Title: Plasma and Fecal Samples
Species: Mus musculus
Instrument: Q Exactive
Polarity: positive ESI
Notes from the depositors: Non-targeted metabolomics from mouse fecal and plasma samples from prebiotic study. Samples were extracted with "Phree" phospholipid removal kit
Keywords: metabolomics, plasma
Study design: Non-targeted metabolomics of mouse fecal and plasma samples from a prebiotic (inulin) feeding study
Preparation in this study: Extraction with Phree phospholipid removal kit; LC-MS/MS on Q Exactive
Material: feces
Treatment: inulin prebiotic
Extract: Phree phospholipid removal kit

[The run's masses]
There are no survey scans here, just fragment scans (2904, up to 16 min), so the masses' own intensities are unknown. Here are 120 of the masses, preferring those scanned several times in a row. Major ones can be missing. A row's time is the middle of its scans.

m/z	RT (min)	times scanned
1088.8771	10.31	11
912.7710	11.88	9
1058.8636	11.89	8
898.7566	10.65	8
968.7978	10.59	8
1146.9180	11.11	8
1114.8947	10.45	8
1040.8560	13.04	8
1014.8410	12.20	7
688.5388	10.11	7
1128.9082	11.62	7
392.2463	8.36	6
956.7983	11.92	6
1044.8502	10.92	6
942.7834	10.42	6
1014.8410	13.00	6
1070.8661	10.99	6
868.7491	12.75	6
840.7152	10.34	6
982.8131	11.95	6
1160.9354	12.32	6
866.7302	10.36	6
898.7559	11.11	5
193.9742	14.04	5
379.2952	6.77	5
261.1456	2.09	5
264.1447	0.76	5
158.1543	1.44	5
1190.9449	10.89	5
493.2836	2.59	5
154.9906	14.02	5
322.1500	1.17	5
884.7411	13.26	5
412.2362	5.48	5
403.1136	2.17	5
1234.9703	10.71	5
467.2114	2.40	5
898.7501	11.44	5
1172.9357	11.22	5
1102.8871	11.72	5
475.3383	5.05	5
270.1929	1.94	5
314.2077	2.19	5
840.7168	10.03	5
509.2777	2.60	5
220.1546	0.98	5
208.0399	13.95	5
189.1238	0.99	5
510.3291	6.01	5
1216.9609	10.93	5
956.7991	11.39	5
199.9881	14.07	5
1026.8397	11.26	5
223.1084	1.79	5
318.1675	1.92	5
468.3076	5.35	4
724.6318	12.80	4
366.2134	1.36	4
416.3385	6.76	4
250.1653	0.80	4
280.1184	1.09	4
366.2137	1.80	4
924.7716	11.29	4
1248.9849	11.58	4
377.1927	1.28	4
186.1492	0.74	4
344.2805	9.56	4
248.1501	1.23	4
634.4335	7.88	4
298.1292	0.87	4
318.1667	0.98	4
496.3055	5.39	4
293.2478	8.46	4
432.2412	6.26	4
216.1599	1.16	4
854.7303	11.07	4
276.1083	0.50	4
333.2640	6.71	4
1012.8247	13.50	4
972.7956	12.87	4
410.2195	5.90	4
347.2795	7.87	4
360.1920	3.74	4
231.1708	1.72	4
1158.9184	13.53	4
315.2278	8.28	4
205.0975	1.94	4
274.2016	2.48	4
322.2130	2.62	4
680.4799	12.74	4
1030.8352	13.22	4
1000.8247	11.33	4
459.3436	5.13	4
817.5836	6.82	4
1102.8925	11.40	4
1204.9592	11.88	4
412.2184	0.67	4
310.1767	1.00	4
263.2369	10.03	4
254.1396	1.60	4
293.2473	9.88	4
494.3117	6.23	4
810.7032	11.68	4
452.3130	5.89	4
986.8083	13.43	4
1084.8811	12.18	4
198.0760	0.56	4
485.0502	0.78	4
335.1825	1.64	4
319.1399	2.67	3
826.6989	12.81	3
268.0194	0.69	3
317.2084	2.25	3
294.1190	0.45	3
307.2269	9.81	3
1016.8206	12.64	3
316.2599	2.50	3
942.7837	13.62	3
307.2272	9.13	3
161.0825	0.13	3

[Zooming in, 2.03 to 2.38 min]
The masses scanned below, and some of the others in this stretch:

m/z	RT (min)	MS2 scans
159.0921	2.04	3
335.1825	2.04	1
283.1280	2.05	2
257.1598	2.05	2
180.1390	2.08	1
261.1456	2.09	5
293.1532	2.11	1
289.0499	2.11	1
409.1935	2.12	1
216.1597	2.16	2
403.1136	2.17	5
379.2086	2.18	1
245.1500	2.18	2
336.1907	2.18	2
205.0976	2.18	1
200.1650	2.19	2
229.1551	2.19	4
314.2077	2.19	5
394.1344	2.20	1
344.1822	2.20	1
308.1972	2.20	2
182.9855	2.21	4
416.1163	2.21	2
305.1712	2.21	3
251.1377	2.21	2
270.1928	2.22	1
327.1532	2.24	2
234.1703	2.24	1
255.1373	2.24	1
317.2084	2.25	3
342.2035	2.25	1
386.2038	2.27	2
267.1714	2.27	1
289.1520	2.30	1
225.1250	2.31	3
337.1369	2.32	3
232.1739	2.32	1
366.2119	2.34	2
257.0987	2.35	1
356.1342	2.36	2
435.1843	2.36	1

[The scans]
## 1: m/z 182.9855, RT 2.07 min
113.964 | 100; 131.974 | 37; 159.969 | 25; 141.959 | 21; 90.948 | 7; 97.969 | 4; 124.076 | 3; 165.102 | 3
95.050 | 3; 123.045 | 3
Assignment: Reads as inorganic or metal-containing ion.

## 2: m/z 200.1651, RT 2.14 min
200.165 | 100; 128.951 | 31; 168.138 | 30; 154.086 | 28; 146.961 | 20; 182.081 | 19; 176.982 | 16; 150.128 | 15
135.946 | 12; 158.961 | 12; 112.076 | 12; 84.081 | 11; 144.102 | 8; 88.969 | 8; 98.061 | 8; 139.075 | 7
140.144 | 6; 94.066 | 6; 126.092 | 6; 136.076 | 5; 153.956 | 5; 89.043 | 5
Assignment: The ion is C11H22NO2+. This scan alone may not settle the call.

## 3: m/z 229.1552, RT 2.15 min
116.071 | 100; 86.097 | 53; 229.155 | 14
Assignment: [M+H]+ of C11H20N2O3; a weak lead is H-Ile-Pro-OH, CCC(C)C(N)C(=O)N1CCCC1C(=O)O or something close to it. Likely class: Carboxylic acids and derivatives.
Ranked candidates for C11H20N2O3 [M+H]+: H-Ile-Pro-OH, CCC(C)C(N)C(=O)N1CCCC1C(=O)O 35% | Leucylproline, CC(C)CC(N)C(=O)N1CCCC1C(=O)O 15% | not listed 50%
Peaks: 86.097 C5H12N+ | 116.071 C5H10NO2+ | 229.155 C11H21N2O3+ precursor

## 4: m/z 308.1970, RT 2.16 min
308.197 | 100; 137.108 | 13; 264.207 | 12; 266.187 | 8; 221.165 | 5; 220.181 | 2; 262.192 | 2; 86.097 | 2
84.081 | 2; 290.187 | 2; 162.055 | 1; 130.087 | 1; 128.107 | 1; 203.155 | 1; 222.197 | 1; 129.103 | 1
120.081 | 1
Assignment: C16H26N3O3+; most likely C16H25N3O3 as [M+H]+. No structure assigned. Likely class: Carboxylic acids and derivatives. This scan alone may not settle the call.
Ranked candidates for C16H25N3O3 [M+H]+: CC(=O)NC(CCCCNCCCc1cccnc1)C(=O)O (in silico) 13% | CC(=O)NC(CCCCN=c1cc(C)n(C)c(C)c1)C(=O)O (in silico) 3% | not listed 84%
Peaks: 84.081 C5H10N+ | 86.097 C5H12N+ | 120.081 C8H10N+ | 128.107 C7H14NO+ | 129.103 C6H13N2O+ | 130.087 C6H12NO2+ | 137.108 C8H13N2+ | 162.055 C9H8NO2+ | 203.155 C13H19N2+ | 220.181 C13H22N3+ (C3H4O3 lost) | 221.165 C13H21N2O+ (C3H5NO2 lost) | 222.197 C13H24N3+ (C3H2O3 lost) | 262.192 C15H24N3O+ (CH2O2 lost) | 264.207 C15H26N3O+ (CO2 lost) | 266.187 C14H24N3O2+ (C2H2O lost) | 290.187 C16H24N3O2+ (H2O lost) | 308.197 C16H26N3O3+ precursor

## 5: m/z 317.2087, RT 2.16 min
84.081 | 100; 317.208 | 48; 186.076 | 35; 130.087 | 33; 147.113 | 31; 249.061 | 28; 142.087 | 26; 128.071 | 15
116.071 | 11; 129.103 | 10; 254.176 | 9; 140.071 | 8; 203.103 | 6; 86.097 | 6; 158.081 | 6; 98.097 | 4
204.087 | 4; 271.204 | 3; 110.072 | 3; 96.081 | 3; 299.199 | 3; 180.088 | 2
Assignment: C15H29N2O5+; most likely C15H28N2O5 as [M+H]+. No structure assigned.
Ranked candidates for C15H28N2O5 [M+H]+: 9-[[(5S)-5-amino-5-carboxypentyl]amino]-9-oxononanoic acid, NC(CCCCNC(=O)CCCCCCCC(=O)O)C(=O)O 13% | 9-[[(1S)-5-amino-1-carboxypentyl]amino]-9-oxononanoic acid, NCCCCC(NC(=O)CCCCCCCC(=O)O)C(=O)O (in silico) 4% | not listed 83%
Peaks: 84.081 C5H10N+ | 86.097 C5H12N+ | 98.097 C6H12N+ | 116.071 C5H10NO2+ | 128.071 C6H10NO2+ | 129.103 C6H13N2O+ | 130.087 C6H12NO2+ | 140.071 C7H10NO2+ | 142.087 C7H12NO2+ | 147.113 C6H15N2O2+ | 158.081 C7H12NO3+ | 186.076 C8H12NO4+ | 203.103 C8H15N2O4+ | 254.176 C14H24NO3+ (CH5NO2 lost) | 317.208 C15H29N2O5+ precursor

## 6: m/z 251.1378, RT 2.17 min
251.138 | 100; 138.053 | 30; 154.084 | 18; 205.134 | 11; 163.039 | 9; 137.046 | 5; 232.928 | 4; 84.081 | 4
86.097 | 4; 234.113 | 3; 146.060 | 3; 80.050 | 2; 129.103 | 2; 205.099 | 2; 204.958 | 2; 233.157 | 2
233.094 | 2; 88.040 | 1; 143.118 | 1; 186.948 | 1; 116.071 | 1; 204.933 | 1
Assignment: Appears at about the same time as scan 3, and the two masses fit one molecule, C11H20N2O3, as [M+H]+ there and [M+Na]+ here. So this ion is probably C11H20N2NaO3+.
Peaks: 80.050 C5H6N+ | 84.081 C5H10N+ | 86.097 C5H12N+ | 88.040 C3H6NO2+ | 129.103 C6H13N2O+ | 138.053 C5H9NNaO2+ | 143.118 C7H15N2O+ | 146.060 C9H8NO+ | 154.084 C6H13NNaO2+ (C5H7NO lost) | 251.138 C11H20N2NaO3+ precursor

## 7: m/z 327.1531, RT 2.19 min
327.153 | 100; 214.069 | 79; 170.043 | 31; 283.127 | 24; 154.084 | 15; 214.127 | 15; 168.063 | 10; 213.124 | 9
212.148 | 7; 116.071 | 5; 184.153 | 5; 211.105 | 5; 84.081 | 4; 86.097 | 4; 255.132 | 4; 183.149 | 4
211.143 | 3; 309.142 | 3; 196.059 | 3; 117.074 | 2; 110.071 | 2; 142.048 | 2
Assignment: C13H24N2NaO6+; most likely C13H24N2O6 as [M+Na]+. No structure assigned.
Peaks: 84.081 C5H10N+ | 86.097 C5H12N+ | 116.071 C5H10NO2+ | 154.084 C6H13NNaO2+ | 168.063 C6H11NNaO3+ | 170.043 C5H9NNaO4+ | 183.149 C10H19N2O+ | 211.105 C8H16N2NaO3+ | 213.124 C10H17N2O3+ | 214.069 C7H13NNaO5+ | 255.132 C10H20N2NaO4+ (C3H4O2 lost) | 283.127 C11H20N2NaO5+ (C2H4O lost) | 327.153 C13H24N2NaO6+ precursor

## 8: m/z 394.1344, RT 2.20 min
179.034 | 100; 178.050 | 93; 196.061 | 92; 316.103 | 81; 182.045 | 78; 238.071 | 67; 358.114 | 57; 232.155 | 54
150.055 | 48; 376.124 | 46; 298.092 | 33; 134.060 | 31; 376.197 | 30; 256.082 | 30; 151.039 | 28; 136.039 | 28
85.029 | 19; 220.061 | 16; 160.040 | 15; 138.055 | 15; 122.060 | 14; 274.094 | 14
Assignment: The ion is C15H24NO11+.
Peaks: 85.029 C4H5O2+ | 122.060 C7H8NO+ | 134.060 C8H8NO+ | 136.039 C7H6NO2+ | 138.055 C7H8NO2+ | 150.055 C8H8NO2+ | 151.039 C8H7O3+ | 160.040 C9H6NO2+ | 178.050 C9H8NO3+ | 179.034 C9H7O4+ | 182.045 C8H8NO4+ | 196.061 C9H10NO4+ | 232.155 C11H22NO4+ | 256.082 C11H14NO6+ | 274.094 C11H16NO7+ | 298.092 C13H16NO7+ | 316.103 C13H18NO8+ (C2H6O3 lost) | 358.114 C15H20NO9+ (2 H2O lost) | 376.124 C15H22NO10+ (H2O lost)

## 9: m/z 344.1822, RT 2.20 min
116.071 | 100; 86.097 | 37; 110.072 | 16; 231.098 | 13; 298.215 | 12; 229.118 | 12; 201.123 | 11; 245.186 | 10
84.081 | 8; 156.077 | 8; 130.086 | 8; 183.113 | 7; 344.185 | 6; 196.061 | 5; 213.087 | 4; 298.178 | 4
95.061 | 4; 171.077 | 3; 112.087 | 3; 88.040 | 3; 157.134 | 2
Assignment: C15H26N3O6+; most likely C15H25N3O6 as [M+H]+. No structure assigned. Likely class: Polypeptides.
Ranked candidates for C15H25N3O6 [M+H]+: Ile-Asp-Pro, CCC(C)C(N)C(=O)NC(CC(=O)O)C(=O)N1CCCC1C(=O)O 18% | Leu-Asp-Pro, CC(C)CC(N)C(=O)NC(CC(=O)O)C(=O)N1CCCC1C(=O)O 17% | not listed 65%
Peaks: 84.081 C5H10N+ | 86.097 C5H12N+ | 110.072 C5H8N3+ | 116.071 C5H10NO2+ | 130.086 C6H12NO2+ | 156.077 C6H10N3O2+ | 183.113 C9H15N2O2+ | 196.061 C9H10NO4+ | 201.123 C9H17N2O3+ | 213.087 C9H13N2O4+ | 229.118 C10H17N2O4+ | 231.098 C9H15N2O5+ | 245.186 C12H25N2O3+ (C3HNO3 lost) | 344.185 C15H26N3O6+ precursor

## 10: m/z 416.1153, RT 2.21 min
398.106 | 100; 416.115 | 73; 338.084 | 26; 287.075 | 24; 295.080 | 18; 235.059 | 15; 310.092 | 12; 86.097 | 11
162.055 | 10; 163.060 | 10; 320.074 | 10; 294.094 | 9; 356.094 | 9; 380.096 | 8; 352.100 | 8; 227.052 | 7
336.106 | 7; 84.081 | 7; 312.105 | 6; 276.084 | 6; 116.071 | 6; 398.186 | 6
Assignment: C15H23NNaO11+; most likely C15H23NO11 as [M+Na]+. No structure assigned.
Ranked candidates for C15H23NO11 [M+Na]+: CC(=O)NC1C(O)CC(O)(C(=O)O)OC1C(OC(C)=O)C(O)COC(C)=O 17% | CC(=O)NC1C(O)CC(O)(C(=O)O)OC1C(O)C(COC(C)=O)OC(C)=O 7% | CC(=O)NC(C(O)CC(=O)C(=O)O)C(O)C(OC(C)=O)C(O)COC(C)=O 5% | CC(=O)NC1C(C(O)C(O)CO)OC(O)(C(=O)O)C(C(C)=O)(C(C)=O)C1O 3% | not listed 68%
Peaks: 84.081 C5H10N+ | 86.097 C5H12N+ | 116.071 C5H10NO2+ | 162.055 C9H8NO2+ | 163.060 C6H11O5+ | 227.052 C8H12NaO6+ | 235.059 C10H12NaO5+ | 276.084 C12H15NNaO5+ | 287.075 C10H16NaO8+ | 294.094 C12H17NNaO6+ | 295.080 C12H16NaO7+ | 310.092 C14H16NO7+ | 312.105 C12H19NNaO7+ | 336.106 C14H19NNaO7+ (CH4O4 lost) | 338.084 C13H17NNaO8+ (C2H6O3 lost) | 352.100 C14H19NNaO8+ (CH2O2 + H2O lost) | 356.094 C13H19NNaO9+ (C2H4O2 lost) | 398.106 C15H21NNaO10+ (H2O lost) | 416.115 C15H23NNaO11+ precursor

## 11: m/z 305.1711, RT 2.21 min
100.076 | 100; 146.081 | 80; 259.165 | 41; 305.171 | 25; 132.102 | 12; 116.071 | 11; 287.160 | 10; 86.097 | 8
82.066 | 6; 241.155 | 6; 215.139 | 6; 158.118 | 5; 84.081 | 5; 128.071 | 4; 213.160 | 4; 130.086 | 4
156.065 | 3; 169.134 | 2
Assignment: Comes out with scan 7, and the two masses fit one molecule, C13H24N2O6, as [M+Na]+ there and [M+H]+ here. The ion is then C13H25N2O6+.
Peaks: 82.066 C5H8N+ | 84.081 C5H10N+ | 100.076 C5H10NO+ | 128.071 C6H10NO2+ | 146.081 C6H12NO3+ | 156.065 C7H10NO3+ | 169.134 C9H17N2O+ | 213.160 C11H21N2O2+ (C2H4O4 lost) | 215.139 C10H19N2O3+ (C3H6O3 lost) | 241.155 C12H21N2O3+ (CH2O2 + H2O lost) | 259.165 C12H23N2O4+ (CH2O2 lost) | 287.160 C13H23N2O5+ (H2O lost) | 305.171 C13H25N2O6+ precursor

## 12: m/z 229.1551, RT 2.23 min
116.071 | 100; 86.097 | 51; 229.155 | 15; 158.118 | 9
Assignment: [M+H]+ of C11H20N2O3; a weak lead is H-Ile-Pro-OH, CCC(C)C(N)C(=O)N1CCCC1C(=O)O or something close to it. Likely class: Carboxylic acids and derivatives.
Ranked candidates for C11H20N2O3 [M+H]+: H-Ile-Pro-OH, CCC(C)C(N)C(=O)N1CCCC1C(=O)O 35% | Leucylproline, CC(C)CC(N)C(=O)N1CCCC1C(=O)O 14% | not listed 51%
Peaks: 86.097 C5H12N+ | 116.071 C5H10NO2+ | 158.118 C8H16NO2+ (C3H5NO lost) | 229.155 C11H21N2O3+ precursor

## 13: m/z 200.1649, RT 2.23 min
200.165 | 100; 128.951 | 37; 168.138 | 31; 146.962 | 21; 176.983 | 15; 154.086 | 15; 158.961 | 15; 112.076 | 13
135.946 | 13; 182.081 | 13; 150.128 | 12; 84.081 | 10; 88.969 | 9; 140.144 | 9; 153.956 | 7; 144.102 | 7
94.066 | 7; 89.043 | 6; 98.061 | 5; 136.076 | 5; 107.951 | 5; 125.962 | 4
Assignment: The ion is C11H22NO2+. This scan alone may not settle the call.

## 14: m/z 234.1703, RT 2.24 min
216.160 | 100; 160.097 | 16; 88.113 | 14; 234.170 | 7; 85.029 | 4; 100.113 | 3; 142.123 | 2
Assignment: C11H24NO4+; most likely C11H23NO4 as [M+H]+. No structure assigned.
Ranked candidates for C11H23NO4 [M+H]+: 3,4,5-trihydroxy-2-(pentylamino)hexanal, CCCCCNC(C=O)C(O)C(O)C(C)O 9% | Sinbaglustat, CCCCCN1CC(O)C(O)C(O)C1CO 9% | not listed 82%
Peaks: 85.029 C4H5O2+ | 88.113 C5H14N+ | 160.097 C7H14NO3+ (C4H10O lost) | 216.160 C11H22NO3+ (H2O lost) | 234.170 C11H24NO4+ precursor

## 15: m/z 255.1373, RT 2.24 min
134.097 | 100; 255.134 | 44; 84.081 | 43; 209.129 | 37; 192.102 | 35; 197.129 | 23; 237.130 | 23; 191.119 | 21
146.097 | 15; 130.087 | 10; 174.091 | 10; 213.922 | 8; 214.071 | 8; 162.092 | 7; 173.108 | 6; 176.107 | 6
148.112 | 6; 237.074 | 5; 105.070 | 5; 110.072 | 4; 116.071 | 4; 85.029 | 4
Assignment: Small ions: 148.112 C10H14N+, 146.097 C10H12N+, 134.097 C9H12N+, 84.081 C5H10N+. Commonly read as 84.081 (lysine or pipecolate immonium), though other structures fit. No confident formula. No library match.

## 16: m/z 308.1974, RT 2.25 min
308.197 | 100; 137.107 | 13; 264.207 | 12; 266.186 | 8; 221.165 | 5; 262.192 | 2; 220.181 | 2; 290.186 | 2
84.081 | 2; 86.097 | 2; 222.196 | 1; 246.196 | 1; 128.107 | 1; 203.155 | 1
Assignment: C16H26N3O3+; most likely C16H25N3O3 as [M+H]+. No structure assigned. Likely class: Carboxylic acids and derivatives.
Ranked candidates for C16H25N3O3 [M+H]+: CC(=O)NC(CCCCNCCCc1cccnc1)C(=O)O (in silico) 15% | CC(=O)NC(CCCCN=c1cc(C)n(C)c(C)c1)C(=O)O (in silico) 3% | not listed 82%
Peaks: 84.081 C5H10N+ | 86.097 C5H12N+ | 128.107 C7H14NO+ | 137.107 C8H13N2+ | 220.181 C13H22N3+ (C3H4O3 lost) | 221.165 C13H21N2O+ (C3H5NO2 lost) | 222.196 C13H24N3+ (C3H2O3 lost) | 246.196 C15H24N3+ (CH2O3 lost) | 262.192 C15H24N3O+ (CH2O2 lost) | 264.207 C15H26N3O+ (CO2 lost) | 266.186 C14H24N3O2+ (C2H2O lost) | 290.186 C16H24N3O2+ (H2O lost) | 308.197 C16H26N3O3+ precursor

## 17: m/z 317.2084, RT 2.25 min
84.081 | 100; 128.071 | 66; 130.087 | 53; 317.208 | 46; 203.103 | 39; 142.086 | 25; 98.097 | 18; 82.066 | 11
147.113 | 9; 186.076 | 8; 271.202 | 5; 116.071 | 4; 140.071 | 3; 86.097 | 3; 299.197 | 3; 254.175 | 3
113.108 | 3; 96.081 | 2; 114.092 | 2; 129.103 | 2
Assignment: C15H29N2O5+; most likely C15H28N2O5 as [M+H]+. No structure assigned. Likely class: Carboxylic acids and derivatives.
Peaks: 82.066 C5H8N+ | 84.081 C5H10N+ | 98.097 C6H12N+ | 128.071 C6H10NO2+ | 130.087 C6H12NO2+ | 142.086 C7H12NO2+ | 147.113 C6H15N2O2+ | 186.076 C8H12NO4+ | 203.103 C8H15N2O4+ | 271.202 C14H27N2O3+ (CH2O2 lost) | 317.208 C15H29N2O5+ precursor

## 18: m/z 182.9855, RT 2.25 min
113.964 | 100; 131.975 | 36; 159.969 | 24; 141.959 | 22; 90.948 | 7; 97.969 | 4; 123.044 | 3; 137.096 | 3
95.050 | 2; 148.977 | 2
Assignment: Reads as inorganic or metal-containing ion.

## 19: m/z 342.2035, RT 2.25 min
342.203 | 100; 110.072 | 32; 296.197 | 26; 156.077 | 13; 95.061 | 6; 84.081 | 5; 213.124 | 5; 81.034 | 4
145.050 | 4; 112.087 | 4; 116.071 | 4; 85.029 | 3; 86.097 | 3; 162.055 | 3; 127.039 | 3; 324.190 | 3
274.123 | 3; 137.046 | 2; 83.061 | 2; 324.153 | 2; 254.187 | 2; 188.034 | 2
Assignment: Ion formula probably C16H28N3O5+.
Peaks: 81.034 C5H5O+ | 83.061 C4H7N2+ | 84.081 C5H10N+ | 85.029 C4H5O2+ | 86.097 C5H12N+ | 95.061 C5H7N2+ | 110.072 C5H8N3+ | 112.087 C5H10N3+ | 116.071 C5H10NO2+ | 127.039 C6H7O3+ | 137.046 C4H9O5+ | 145.050 C6H9O4+ | 156.077 C6H10N3O2+ | 162.055 C9H8NO2+ | 188.034 C10H6NO3+ | 213.124 C10H17N2O3+ | 254.187 C13H24N3O2+ (C3H4O3 lost) | 296.197 C15H26N3O3+ (CH2O2 lost) | 342.203 C16H28N3O5+ precursor

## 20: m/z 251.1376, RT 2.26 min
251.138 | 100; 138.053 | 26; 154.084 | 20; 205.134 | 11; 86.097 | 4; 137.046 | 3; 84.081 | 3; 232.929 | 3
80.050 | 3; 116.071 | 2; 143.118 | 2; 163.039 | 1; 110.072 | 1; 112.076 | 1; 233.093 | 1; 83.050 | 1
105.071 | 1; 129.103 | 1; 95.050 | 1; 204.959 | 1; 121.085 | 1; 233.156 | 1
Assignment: Comes out with scan 3, and together they fit one molecule, C11H20N2O3, as [M+H]+ there and [M+Na]+ here. The ion is then C11H20N2NaO3+.
Ranked candidates for C11H20N2O3 [M+Na]+: Leucylproline, CC(C)CC(N)C(=O)N1CCCC1C(=O)O 14% | H-Ile-Pro-OH, CCC(C)C(N)C(=O)N1CCCC1C(=O)O 8% | Pro-ile, CCC(C)C(NC(=O)C1CCCN1)C(=O)O 6% | not listed 72%
Peaks: 80.050 C5H6N+ | 83.050 C5H7O+ | 84.081 C5H10N+ | 86.097 C5H12N+ | 112.076 C6H10NO+ | 116.071 C5H10NO2+ | 138.053 C5H9NNaO2+ | 143.118 C7H15N2O+ | 154.084 C6H13NNaO2+ (C5H7NO lost) | 251.138 C11H20N2NaO3+ precursor

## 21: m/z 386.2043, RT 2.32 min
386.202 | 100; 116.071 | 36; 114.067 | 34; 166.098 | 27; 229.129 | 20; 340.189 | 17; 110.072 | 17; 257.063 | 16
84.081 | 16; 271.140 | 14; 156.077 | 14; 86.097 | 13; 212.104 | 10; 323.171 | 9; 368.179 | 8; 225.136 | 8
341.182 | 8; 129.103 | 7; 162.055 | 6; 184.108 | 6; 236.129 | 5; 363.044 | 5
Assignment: C16H28N5O6+; most likely C16H27N5O6 as [M+H]+. No structure assigned.
Peaks: 84.081 C5H10N+ | 86.097 C5H12N+ | 110.072 C5H8N3+ | 114.067 C4H8N3O+ | 116.071 C5H10NO2+ | 129.103 C6H13N2O+ | 156.077 C6H10N3O2+ | 162.055 C9H8NO2+ | 166.098 C8H12N3O+ | 184.108 C8H14N3O2+ | 212.104 C9H14N3O3+ | 225.136 C10H17N4O2+ | 229.129 C9H17N4O3+ | 236.129 C13H18NO3+ | 257.063 C9H11N3O6+• | 271.140 C11H19N4O4+ | 323.171 C15H23N4O4+ (CH5NO2 lost) | 341.182 C15H25N4O5+ (CH3NO lost) | 386.202 C16H28N5O6+ precursor

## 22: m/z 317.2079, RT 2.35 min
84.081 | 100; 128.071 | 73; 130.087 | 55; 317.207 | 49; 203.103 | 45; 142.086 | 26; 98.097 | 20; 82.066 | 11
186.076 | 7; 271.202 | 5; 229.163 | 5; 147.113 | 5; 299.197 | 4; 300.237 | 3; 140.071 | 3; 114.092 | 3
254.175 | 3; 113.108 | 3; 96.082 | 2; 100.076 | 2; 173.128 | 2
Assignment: C15H29N2O5+; most likely C15H28N2O5 as [M+H]+. No structure assigned. Likely class: Carboxylic acids and derivatives.
Peaks: 82.066 C5H8N+ | 84.081 C5H10N+ | 98.097 C6H12N+ | 128.071 C6H10NO2+ | 130.087 C6H12NO2+ | 142.086 C7H12NO2+ | 147.113 C6H15N2O2+ | 186.076 C8H12NO4+ | 203.103 C8H15N2O4+ | 271.202 C14H27N2O3+ (CH2O2 lost) | 317.207 C15H29N2O5+ precursor

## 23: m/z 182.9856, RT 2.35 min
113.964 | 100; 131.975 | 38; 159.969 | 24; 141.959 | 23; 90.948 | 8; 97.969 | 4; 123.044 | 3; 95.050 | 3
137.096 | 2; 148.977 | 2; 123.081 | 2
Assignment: Reads as inorganic or metal-containing ion.

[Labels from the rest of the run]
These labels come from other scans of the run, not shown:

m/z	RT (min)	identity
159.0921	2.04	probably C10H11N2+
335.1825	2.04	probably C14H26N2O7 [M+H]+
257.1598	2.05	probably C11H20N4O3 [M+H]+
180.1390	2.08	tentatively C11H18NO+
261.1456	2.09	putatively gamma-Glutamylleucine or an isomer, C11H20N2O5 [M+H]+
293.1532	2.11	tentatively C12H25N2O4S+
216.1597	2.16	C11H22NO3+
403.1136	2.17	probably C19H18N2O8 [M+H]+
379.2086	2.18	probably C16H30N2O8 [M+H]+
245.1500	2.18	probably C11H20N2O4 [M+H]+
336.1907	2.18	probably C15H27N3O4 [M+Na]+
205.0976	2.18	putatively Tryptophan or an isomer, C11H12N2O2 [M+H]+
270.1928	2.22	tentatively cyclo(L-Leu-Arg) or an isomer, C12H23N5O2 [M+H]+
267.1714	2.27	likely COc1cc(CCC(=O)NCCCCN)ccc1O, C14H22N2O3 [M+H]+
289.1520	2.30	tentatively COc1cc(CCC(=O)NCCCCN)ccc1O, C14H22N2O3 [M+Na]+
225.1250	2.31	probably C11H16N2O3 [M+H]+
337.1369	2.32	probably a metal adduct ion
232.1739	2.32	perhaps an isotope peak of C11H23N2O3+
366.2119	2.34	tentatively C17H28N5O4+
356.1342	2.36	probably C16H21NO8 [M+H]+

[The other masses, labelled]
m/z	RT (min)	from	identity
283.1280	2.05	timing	probably [M+Na]+ of the molecule that gives 261.1456 (putatively gamma-Glutamylleucine or an isomer)
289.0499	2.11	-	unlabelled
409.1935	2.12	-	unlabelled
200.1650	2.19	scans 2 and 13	probably C11H22NO2+
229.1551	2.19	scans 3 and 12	tentatively H-Ile-Pro-OH or an isomer, C11H20N2O3 [M+H]+
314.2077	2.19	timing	probably [M+H]+ of the molecule that gives 336.1907 (C15H27N3O4)
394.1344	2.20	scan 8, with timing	probably [M+H]+ of the molecule that gives 416.1163 (C15H23NO11)
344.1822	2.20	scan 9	probably C15H25N3O6 [M+H]+
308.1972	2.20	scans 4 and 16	probably C16H25N3O3 [M+H]+
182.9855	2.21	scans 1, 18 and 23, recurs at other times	probably an inorganic or metal-containing ion (perhaps background, or a peak's tail)
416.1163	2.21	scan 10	probably C15H23NO11 [M+Na]+
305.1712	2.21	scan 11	probably C13H24N2O6 [M+H]+
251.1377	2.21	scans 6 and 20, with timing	probably [M+Na]+ of the molecule that gives 229.1551 (tentatively H-Ile-Pro-OH or an isomer)
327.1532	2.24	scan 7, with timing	probably [M+Na]+ of the molecule that gives 305.1712 (C13H24N2O6)
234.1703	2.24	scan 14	probably C11H23NO4 [M+H]+
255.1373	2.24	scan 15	unlabelled
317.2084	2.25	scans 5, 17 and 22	probably C15H28N2O5 [M+H]+
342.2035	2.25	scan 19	tentatively C16H28N3O5+
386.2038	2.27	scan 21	probably C16H27N5O6 [M+H]+
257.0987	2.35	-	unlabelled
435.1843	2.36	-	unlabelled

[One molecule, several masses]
- At 2.09 min, 2 masses probably come from one molecule, putatively gamma-Glutamylleucine or an isomer (C11H20N2O5): 261.1456 [M+H]+ and 283.1280 [M+Na]+.
- At 2.18 min, 2 masses probably come from one molecule, C15H27N3O4: 336.1907 [M+Na]+ and 314.2077 [M+H]+.
- At 2.19 min, 2 masses probably come from one molecule, tentatively H-Ile-Pro-OH or an isomer (C11H20N2O3): 229.1551 [M+H]+ and 251.1377 [M+Na]+.
- At 2.21 min, 2 masses probably come from one molecule, C15H23NO11: 416.1163 [M+Na]+ and 394.1344 [M+H]+.
- At 2.21 min, 2 masses probably come from one molecule, C13H24N2O6: 305.1712 [M+H]+ and 327.1532 [M+Na]+.